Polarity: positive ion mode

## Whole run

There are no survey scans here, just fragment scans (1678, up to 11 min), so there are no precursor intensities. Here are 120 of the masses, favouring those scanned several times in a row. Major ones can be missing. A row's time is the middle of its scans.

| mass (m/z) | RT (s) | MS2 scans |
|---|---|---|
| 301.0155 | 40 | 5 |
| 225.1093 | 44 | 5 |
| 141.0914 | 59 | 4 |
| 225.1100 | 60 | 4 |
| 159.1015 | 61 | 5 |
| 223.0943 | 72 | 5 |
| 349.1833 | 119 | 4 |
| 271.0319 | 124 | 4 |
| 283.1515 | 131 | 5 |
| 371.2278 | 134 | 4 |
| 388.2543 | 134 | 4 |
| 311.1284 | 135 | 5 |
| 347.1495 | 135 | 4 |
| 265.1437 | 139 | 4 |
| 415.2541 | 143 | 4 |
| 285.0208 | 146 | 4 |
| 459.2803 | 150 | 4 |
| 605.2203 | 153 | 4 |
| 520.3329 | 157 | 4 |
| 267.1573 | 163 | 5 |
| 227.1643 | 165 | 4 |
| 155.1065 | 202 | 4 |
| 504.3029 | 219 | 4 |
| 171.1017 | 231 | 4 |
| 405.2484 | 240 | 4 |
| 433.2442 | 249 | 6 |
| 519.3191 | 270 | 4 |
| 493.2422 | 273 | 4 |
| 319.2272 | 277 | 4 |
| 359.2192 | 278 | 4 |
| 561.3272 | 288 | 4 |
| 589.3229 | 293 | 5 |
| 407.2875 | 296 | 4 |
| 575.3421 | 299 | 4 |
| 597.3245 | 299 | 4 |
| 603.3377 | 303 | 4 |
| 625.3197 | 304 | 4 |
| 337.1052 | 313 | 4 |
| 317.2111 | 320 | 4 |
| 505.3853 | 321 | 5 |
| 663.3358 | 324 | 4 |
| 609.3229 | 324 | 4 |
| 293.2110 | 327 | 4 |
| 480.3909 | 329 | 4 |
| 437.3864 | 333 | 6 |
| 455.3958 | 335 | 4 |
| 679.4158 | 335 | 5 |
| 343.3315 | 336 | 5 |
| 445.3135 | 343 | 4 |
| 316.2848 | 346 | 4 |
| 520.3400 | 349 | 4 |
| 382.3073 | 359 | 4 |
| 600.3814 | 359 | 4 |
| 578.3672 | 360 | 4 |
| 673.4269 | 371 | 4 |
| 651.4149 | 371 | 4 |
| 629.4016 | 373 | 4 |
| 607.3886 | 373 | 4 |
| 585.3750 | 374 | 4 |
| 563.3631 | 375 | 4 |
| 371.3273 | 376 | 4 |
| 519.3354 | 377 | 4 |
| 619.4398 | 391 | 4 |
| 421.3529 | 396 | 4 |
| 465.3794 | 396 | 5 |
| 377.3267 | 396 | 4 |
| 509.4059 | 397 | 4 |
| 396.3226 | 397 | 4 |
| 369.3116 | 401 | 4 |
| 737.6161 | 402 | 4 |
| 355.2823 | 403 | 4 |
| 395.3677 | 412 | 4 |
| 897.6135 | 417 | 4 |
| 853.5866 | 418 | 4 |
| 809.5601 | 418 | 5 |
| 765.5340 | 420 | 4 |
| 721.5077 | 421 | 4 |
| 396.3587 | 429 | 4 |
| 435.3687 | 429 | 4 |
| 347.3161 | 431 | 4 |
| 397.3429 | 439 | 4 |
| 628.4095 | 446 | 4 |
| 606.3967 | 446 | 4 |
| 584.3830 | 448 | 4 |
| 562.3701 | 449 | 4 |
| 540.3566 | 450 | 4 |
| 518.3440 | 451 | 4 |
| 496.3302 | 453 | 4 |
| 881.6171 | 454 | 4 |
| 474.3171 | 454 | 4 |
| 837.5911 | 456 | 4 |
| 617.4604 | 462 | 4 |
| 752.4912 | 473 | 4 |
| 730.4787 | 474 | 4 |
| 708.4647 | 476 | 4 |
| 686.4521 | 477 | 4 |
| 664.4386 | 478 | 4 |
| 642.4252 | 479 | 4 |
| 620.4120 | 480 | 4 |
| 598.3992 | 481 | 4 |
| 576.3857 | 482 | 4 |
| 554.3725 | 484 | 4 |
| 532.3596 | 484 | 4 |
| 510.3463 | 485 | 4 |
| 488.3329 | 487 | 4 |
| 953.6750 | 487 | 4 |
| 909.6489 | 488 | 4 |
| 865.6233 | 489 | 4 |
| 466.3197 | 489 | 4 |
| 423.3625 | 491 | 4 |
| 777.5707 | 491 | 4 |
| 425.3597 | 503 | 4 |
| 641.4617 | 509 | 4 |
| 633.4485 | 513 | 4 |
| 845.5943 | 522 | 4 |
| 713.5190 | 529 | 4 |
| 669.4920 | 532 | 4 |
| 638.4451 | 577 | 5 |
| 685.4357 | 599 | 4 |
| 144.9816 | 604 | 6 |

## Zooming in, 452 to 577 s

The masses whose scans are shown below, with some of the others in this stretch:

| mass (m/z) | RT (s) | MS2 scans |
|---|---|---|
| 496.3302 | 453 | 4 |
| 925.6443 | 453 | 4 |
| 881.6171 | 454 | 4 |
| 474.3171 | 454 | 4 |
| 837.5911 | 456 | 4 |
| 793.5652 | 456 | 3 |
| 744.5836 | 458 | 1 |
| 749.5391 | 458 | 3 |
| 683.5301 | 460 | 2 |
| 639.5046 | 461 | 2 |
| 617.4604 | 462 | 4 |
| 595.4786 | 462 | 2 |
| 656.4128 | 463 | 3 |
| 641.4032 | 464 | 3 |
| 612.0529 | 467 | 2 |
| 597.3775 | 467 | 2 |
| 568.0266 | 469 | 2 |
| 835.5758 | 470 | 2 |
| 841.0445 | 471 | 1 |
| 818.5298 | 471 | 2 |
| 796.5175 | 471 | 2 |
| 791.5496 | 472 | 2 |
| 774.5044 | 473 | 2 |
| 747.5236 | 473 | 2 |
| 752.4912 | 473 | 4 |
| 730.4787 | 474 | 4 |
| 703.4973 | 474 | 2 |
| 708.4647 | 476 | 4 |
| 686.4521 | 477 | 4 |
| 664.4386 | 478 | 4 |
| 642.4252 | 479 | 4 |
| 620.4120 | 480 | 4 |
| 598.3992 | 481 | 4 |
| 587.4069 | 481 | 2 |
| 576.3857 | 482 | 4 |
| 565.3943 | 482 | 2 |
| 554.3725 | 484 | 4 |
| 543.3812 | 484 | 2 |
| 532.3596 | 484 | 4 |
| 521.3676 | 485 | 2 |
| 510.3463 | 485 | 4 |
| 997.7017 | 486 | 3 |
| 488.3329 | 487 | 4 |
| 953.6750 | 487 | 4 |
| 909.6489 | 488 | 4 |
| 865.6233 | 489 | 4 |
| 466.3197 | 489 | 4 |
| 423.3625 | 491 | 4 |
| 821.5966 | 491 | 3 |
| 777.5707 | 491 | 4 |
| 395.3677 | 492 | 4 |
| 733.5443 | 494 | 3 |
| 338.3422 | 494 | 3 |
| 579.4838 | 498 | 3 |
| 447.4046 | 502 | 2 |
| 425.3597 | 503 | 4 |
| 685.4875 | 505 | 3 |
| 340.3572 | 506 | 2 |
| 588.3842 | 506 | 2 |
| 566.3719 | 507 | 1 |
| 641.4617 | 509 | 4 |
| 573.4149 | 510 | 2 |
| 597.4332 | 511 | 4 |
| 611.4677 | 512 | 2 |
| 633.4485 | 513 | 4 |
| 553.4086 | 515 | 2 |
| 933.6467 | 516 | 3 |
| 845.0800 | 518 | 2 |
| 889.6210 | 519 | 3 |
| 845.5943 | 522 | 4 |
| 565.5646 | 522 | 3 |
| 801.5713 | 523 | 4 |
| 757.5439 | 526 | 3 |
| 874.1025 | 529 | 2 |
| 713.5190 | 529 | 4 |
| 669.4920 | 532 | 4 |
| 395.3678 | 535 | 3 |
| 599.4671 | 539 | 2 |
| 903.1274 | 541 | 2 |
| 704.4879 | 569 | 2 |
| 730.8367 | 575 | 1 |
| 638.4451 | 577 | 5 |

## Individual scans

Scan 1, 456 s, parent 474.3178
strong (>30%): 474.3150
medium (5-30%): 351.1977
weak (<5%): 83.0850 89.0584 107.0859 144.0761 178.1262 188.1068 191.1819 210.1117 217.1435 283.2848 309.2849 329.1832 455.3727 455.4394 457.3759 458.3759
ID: Fragments with one fitting formula: 144.0761 C5H10N3O2+, 107.0859 C8H11+, 83.0850 C6H11+.

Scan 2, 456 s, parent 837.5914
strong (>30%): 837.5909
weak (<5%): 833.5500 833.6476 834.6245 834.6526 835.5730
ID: Ion formula probably C42H86NaO14+. This ion alone may not settle the call.

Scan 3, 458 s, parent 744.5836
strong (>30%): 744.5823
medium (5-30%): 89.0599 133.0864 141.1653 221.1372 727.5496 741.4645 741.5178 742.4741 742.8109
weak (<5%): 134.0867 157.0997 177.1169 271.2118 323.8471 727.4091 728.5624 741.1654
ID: Tentatively CCCCCCCCCCCCCCCCOCCOCCOCCOCCOCCOCCOCCOCCOCCOCCOCCO or a related isomer (C38H78O12, [M+NH4]+).

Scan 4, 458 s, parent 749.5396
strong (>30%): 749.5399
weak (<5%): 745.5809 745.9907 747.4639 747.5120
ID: Comes out with scan 3, and together they fit one molecule, C38H78O12, as [M+NH4]+ there and [M+Na]+ here. That would make the ion C38H78NaO12+.

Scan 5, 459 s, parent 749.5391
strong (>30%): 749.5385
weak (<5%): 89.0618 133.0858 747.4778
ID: Appears at about the same time as scan 3, and together they fit one molecule, C38H78O12, as [M+NH4]+ there and [M+Na]+ here. That would make the ion C38H78NaO12+.

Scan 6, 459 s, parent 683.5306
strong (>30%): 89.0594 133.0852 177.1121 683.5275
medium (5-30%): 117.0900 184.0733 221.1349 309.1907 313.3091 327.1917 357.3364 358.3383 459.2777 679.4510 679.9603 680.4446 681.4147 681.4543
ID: Tentatively CCCCCCCCCCCCCCCCOCCOCCOCCOCCOCCOCCOCCOCCOCCOCCO or a related isomer (C36H74O11, [M+H]+). A better scan would help confirm this. Estimated probability 0.62.
Assigned peaks:
- 683.5275 C36H75O11+ (precursor)
- 459.2777 C20H43O11+
- 357.3364 C22H45O3+
- 313.3091 C20H41O2+
- 309.1907 C14H29O7+
- 133.0852 C6H13O3+
- 117.0900 C6H13O2+
- 89.0594 C4H9O2+

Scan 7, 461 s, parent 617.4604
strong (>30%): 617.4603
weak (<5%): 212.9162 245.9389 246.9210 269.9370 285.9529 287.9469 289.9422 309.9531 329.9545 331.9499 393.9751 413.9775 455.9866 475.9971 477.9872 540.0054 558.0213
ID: Ion formula probably C32H66NaO9+. This ion alone may not settle the call.

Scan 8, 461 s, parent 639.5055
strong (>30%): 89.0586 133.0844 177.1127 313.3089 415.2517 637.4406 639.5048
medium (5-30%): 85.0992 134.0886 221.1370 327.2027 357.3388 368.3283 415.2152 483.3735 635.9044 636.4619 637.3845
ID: Ion formula probably C34H71O10+.

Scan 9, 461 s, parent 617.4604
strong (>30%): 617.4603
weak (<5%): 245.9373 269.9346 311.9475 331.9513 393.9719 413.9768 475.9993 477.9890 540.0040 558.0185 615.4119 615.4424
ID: Ion formula probably C32H66NaO9+. This ion alone may not settle the call.

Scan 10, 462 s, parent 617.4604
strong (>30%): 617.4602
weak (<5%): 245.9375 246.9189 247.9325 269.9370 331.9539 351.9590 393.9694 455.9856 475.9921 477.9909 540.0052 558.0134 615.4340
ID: Ion formula probably C32H66NaO9+. This ion alone may not settle the call.

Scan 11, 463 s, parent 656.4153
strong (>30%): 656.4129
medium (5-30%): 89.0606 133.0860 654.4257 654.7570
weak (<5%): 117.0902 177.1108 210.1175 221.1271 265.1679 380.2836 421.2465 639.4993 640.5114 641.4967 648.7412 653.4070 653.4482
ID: Fragments with one fitting formula: 133.0860 C6H13O3+. Often a marker: 133.0860 (polyethylene glycol unit); isomers are possible.

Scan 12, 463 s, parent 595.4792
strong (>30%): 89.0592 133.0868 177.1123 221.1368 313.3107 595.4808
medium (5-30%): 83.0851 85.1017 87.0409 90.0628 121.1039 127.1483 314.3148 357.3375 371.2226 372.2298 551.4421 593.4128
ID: Fragments with one fitting formula: 127.1483 C9H19+, 89.0592 C4H9O2+, 85.1017 C6H13+, 83.0851 C6H11+. Often a marker: 89.0592 (polyethylene glycol unit); isomers are possible.

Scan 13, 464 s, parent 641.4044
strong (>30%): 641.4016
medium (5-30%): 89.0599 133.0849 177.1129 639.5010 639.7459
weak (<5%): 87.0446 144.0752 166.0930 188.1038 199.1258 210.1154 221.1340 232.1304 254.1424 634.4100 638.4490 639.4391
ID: Ion formula probably C36H58NaO8+. A better scan would help confirm this.

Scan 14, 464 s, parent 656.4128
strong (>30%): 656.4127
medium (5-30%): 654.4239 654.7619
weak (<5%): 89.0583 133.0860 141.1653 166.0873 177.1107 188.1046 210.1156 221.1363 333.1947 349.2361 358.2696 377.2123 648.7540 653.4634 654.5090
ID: Fragments with one fitting formula: 133.0860 C6H13O3+. Often a marker: 133.0860 (polyethylene glycol unit); isomers are possible.

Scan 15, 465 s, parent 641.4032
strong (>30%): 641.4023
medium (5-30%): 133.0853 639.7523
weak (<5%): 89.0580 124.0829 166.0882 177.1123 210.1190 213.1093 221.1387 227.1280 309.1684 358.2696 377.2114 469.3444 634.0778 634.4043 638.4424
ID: Ion formula probably C36H58NaO8+.

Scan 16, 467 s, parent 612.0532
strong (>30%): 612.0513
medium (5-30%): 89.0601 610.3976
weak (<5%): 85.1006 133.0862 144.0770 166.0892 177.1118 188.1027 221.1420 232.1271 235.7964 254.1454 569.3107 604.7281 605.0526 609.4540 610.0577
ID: Fragments with one fitting formula: 133.0862 C6H13O3+, 89.0601 C4H9O2+, 85.1006 C6H13+. Often a marker: 133.0862 (polyethylene glycol unit), 89.0601 (polyethylene glycol unit); isomers are possible.

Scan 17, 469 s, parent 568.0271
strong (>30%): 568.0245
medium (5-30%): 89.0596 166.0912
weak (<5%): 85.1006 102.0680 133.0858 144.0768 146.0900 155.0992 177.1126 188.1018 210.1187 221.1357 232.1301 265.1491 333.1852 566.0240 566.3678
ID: Fragments with one fitting formula: 133.0858 C6H13O3+, 89.0596 C4H9O2+, 85.1006 C6H13+. Often a marker: 133.0858 (polyethylene glycol unit), 89.0596 (polyethylene glycol unit); isomers are possible.

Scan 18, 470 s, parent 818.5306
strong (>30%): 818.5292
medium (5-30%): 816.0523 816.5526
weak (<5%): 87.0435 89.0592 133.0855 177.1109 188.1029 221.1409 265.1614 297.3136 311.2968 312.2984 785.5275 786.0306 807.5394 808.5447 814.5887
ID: Ion formula probably C46H77NO9P+. A better scan would help confirm this.

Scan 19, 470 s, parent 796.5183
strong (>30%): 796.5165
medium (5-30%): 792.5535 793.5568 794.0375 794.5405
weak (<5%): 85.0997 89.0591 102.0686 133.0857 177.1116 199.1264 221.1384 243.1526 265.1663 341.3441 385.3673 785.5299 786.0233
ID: Fragments with one fitting formula: 133.0857 C6H13O3+, 89.0591 C4H9O2+. Often a marker: 133.0857 (polyethylene glycol unit); isomers are possible.

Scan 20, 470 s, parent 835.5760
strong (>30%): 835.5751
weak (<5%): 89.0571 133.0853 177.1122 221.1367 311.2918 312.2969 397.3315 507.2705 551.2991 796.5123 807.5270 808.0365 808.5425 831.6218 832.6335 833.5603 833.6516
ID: Ion formula probably C42H84NaO14+. This ion alone may not settle the call.

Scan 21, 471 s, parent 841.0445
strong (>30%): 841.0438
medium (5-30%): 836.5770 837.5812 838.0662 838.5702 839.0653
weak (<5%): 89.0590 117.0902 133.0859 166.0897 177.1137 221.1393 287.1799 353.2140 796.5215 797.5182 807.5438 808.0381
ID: Fragments with one fitting formula: 133.0859 C6H13O3+, 89.0590 C4H9O2+. Often a marker: 133.0859 (polyethylene glycol unit); isomers are possible.

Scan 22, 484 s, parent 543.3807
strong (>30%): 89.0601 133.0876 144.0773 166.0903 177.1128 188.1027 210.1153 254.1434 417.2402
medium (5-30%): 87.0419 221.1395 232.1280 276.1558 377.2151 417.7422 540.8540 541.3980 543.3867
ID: Fragments with one fitting formula: 89.0601 C4H9O2+. Often a marker: 89.0601 (polyethylene glycol unit); isomers are possible.

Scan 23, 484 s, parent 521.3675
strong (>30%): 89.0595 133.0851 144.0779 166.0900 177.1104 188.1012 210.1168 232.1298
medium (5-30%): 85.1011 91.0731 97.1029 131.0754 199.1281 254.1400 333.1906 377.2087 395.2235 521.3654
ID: Fragments with one fitting formula: 89.0595 C4H9O2+, 85.1011 C6H13+. Often a marker: 89.0595 (polyethylene glycol unit); isomers are possible.

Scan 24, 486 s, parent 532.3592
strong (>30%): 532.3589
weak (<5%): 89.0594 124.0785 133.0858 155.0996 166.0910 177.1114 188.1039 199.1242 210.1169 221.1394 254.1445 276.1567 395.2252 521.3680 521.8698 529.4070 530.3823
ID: Fragments with one fitting formula: 133.0858 C6H13O3+, 89.0594 C4H9O2+. Often a marker: 133.0858 (polyethylene glycol unit), 89.0594 (polyethylene glycol unit); isomers are possible.

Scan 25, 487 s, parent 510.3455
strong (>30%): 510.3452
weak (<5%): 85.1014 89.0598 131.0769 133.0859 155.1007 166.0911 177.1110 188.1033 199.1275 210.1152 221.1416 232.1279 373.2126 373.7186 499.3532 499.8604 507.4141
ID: Ion formula probably C25H54NO5P2+. A better scan would help confirm this.

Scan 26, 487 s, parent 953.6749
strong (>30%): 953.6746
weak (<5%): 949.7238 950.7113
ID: Ion formula probably C48H98NaO16+. This ion alone may not settle the call.

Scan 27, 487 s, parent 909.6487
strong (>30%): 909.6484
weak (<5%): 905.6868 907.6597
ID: Ion formula probably C46H94NaO15+. This ion alone may not settle the call.

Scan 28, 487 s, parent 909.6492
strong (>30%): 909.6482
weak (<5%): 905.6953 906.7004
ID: Ion formula probably C46H94NaO15+. This ion alone may not settle the call.

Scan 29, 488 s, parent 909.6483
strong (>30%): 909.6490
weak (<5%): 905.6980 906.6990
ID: Ion formula probably C46H94NaO15+. This ion alone may not settle the call.

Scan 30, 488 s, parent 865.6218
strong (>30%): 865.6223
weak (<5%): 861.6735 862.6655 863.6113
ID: Ion formula probably C44H90NaO14+. This ion alone may not settle the call.

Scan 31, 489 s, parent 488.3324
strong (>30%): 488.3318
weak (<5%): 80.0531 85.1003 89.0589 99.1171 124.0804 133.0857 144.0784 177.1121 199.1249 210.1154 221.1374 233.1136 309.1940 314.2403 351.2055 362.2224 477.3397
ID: Fragments with one fitting formula: 133.0857 C6H13O3+, 99.1171 C7H15+, 89.0589 C4H9O2+, 85.1003 C6H13+. Often a marker: 133.0857 (polyethylene glycol unit), 89.0589 (polyethylene glycol unit); isomers are possible.

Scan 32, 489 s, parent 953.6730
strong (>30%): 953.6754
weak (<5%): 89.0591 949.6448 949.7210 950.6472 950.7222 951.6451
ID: Ion formula probably C48H98NaO16+. This ion alone may not settle the call.

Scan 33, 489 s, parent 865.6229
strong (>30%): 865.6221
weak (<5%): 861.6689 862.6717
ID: Ion formula probably C44H90NaO14+. This ion alone may not settle the call.

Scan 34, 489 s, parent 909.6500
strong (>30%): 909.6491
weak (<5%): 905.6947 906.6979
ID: Ion formula probably C46H94NaO15+. This ion alone may not settle the call.

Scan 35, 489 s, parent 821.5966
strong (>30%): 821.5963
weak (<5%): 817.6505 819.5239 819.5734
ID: Ion formula probably C42H86NaO13+. This ion alone may not settle the call.

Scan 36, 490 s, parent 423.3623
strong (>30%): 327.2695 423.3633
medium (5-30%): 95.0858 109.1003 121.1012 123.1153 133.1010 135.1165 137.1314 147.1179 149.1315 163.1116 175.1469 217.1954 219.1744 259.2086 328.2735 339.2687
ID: Likely formula C30H46O ([M+H]+, ion C30H47O+). Estimated probability 0.84.
Assigned peaks:
- 423.3633 C30H47O+ (precursor)
- 339.2687 C24H35O+ loss of C6H12
- 219.1744 C15H23O+
- 217.1954 C16H25+
- 175.1469 C13H19+
- 163.1116 C11H15O+
- 149.1315 C11H17+
- 137.1314 C10H17+
- 135.1165 C10H15+
- 133.1010 C10H13+
- 121.1012 C9H13+
- 109.1003 C8H13+
- 95.0858 C7H11+

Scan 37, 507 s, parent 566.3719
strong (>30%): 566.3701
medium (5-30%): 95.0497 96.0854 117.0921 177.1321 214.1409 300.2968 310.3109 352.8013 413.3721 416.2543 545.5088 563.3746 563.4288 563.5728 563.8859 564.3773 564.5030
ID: Fragments with one fitting formula: 95.0497 C6H7O+.

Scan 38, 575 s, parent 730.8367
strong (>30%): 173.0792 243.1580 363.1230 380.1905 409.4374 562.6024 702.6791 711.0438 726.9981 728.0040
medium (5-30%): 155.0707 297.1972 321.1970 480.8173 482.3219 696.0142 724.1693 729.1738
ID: Fragments with one fitting formula: 155.0707 C8H11O3+.

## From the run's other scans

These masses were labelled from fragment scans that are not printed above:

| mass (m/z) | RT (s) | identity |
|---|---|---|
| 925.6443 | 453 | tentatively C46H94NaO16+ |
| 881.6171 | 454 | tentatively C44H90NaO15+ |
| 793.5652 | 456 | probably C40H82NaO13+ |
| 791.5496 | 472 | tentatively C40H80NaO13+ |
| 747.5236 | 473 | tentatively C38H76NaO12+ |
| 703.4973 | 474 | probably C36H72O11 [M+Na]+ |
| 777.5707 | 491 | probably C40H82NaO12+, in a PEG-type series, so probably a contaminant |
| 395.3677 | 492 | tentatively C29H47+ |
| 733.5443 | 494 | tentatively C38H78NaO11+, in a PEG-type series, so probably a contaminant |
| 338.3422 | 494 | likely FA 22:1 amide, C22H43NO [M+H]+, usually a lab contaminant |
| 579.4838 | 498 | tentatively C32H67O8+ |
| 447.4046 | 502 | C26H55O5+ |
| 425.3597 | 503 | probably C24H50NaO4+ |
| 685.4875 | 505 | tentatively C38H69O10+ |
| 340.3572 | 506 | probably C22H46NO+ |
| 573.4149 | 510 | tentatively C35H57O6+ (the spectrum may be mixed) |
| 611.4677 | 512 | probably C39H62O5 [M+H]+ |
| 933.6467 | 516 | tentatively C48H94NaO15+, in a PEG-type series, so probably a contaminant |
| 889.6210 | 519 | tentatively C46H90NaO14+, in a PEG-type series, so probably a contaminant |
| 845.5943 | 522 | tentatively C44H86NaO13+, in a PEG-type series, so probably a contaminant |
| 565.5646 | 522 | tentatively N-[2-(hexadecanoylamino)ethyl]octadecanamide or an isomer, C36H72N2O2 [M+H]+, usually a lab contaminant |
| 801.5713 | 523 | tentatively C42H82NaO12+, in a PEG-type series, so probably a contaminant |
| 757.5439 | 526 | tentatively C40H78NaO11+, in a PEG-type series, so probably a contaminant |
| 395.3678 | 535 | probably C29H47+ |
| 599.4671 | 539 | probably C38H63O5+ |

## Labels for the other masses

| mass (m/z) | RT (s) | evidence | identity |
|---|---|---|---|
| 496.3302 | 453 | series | likely an ethoxylated polymer, one of a series 44.026 Da apart in neutral mass |
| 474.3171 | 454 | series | likely an ethoxylated polymer, one of a series 44.026 Da apart in neutral mass |
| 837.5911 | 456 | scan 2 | tentatively C42H86NaO14+ |
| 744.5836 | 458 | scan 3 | tentatively CCCCCCCCCCCCCCCCOCCOCCOCCOCCOCCOCCOCCOCCOCCOCCOCCO or an isomer, C38H78O12 [M+NH4]+, usually a lab contaminant |
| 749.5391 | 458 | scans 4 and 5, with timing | probably [M+Na]+ of the molecule that gives 744.5836 (C38H78O12), usually a lab contaminant |
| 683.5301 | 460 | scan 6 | tentatively CCCCCCCCCCCCCCCCOCCOCCOCCOCCOCCOCCOCCOCCOCCOCCO or an isomer, C36H74O11 [M+H]+, usually a lab contaminant |
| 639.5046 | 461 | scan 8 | tentatively C34H71O10+ |
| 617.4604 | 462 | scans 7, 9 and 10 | tentatively C32H66NaO9+ |
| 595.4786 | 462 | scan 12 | unknown |
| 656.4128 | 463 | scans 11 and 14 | unknown |
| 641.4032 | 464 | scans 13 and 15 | tentatively C36H58NaO8+, in a PEG-type series, so probably a contaminant |
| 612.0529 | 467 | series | likely an ethoxylated polymer, one of a series 44.026 Da apart in neutral mass |
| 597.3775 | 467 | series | likely an ethoxylated polymer, one of a series 44.026 Da apart in neutral mass |
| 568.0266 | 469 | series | likely an ethoxylated polymer, one of a series 44.026 Da apart in neutral mass |
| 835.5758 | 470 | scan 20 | tentatively C42H84NaO14+ |
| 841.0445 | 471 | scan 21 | unknown |
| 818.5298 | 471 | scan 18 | tentatively C46H77NO9P+, in a PEG-type series, so probably a contaminant |
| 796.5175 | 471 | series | likely an ethoxylated polymer, one of a series 44.026 Da apart in neutral mass |
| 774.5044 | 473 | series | likely an ethoxylated polymer, one of a series 44.026 Da apart in neutral mass |
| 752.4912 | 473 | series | likely an ethoxylated polymer, one of a series 44.026 Da apart in neutral mass |
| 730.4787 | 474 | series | likely an ethoxylated polymer, one of a series 44.026 Da apart in neutral mass |
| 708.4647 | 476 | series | likely an ethoxylated polymer, one of a series 44.026 Da apart in neutral mass |
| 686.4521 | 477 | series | likely an ethoxylated polymer, one of a series 44.026 Da apart in neutral mass |
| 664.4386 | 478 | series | likely an ethoxylated polymer, one of a series 44.026 Da apart in neutral mass |
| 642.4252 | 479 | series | likely an ethoxylated polymer, one of a series 44.026 Da apart in neutral mass |
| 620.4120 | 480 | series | likely an ethoxylated polymer, one of a series 44.026 Da apart in neutral mass |
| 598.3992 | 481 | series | likely an ethoxylated polymer, one of a series 44.026 Da apart in neutral mass |
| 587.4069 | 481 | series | likely an ethoxylated polymer, one of a series 44.026 Da apart in neutral mass |
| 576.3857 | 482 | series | likely an ethoxylated polymer, one of a series 44.026 Da apart in neutral mass |
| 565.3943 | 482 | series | likely an ethoxylated polymer, one of a series 44.026 Da apart in neutral mass |
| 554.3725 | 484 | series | likely an ethoxylated polymer, one of a series 44.026 Da apart in neutral mass |
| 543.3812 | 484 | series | likely an ethoxylated polymer, one of a series 44.026 Da apart in neutral mass |
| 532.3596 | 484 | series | likely an ethoxylated polymer, one of a series 44.026 Da apart in neutral mass |
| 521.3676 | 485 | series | likely an ethoxylated polymer, one of a series 44.026 Da apart in neutral mass |
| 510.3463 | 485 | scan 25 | tentatively C25H54NO5P2+, in a PEG-type series, so probably a contaminant |
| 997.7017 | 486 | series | likely an ethoxylated polymer, one of a series 44.026 Da apart in neutral mass |
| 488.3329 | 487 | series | likely an ethoxylated polymer, one of a series 44.026 Da apart in neutral mass |
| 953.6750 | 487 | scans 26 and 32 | tentatively C48H98NaO16+, in a PEG-type series, so probably a contaminant |
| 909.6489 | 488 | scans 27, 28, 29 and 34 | tentatively C46H94NaO15+, in a PEG-type series, so probably a contaminant |
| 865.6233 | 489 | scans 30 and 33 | tentatively C44H90NaO14+, in a PEG-type series, so probably a contaminant |
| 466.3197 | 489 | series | likely an ethoxylated polymer, one of a series 44.026 Da apart in neutral mass |
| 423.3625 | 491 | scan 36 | probably C30H46O [M+H]+ |
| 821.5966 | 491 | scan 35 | tentatively C42H86NaO13+, in a PEG-type series, so probably a contaminant |
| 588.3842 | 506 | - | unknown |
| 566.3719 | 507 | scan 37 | unknown |
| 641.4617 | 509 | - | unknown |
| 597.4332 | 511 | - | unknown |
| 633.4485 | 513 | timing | probably [M+Na]+ of the molecule that gives 611.4677 (C39H62O5) |
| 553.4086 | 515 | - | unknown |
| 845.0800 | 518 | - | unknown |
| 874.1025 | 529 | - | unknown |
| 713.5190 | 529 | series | likely an ethoxylated polymer, one of a series 44.026 Da apart in neutral mass |
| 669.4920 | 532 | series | likely an ethoxylated polymer, one of a series 44.026 Da apart in neutral mass |
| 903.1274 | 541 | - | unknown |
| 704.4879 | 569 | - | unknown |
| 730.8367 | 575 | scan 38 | unknown |
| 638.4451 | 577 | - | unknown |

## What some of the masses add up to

- At 458 s, 2 masses probably come from one molecule, tentatively CCCCCCCCCCCCCCCCOCCOCCOCCOCCOCCOCCOCCOCCOCCOCCOCCO or an isomer (C38H78O12), usually a lab contaminant: 744.5836 [M+NH4]+ and 749.5391 [M+Na]+.
- At 512 s, 2 masses probably come from one molecule, C39H62O5: 611.4677 [M+H]+ and 633.4485 [M+Na]+.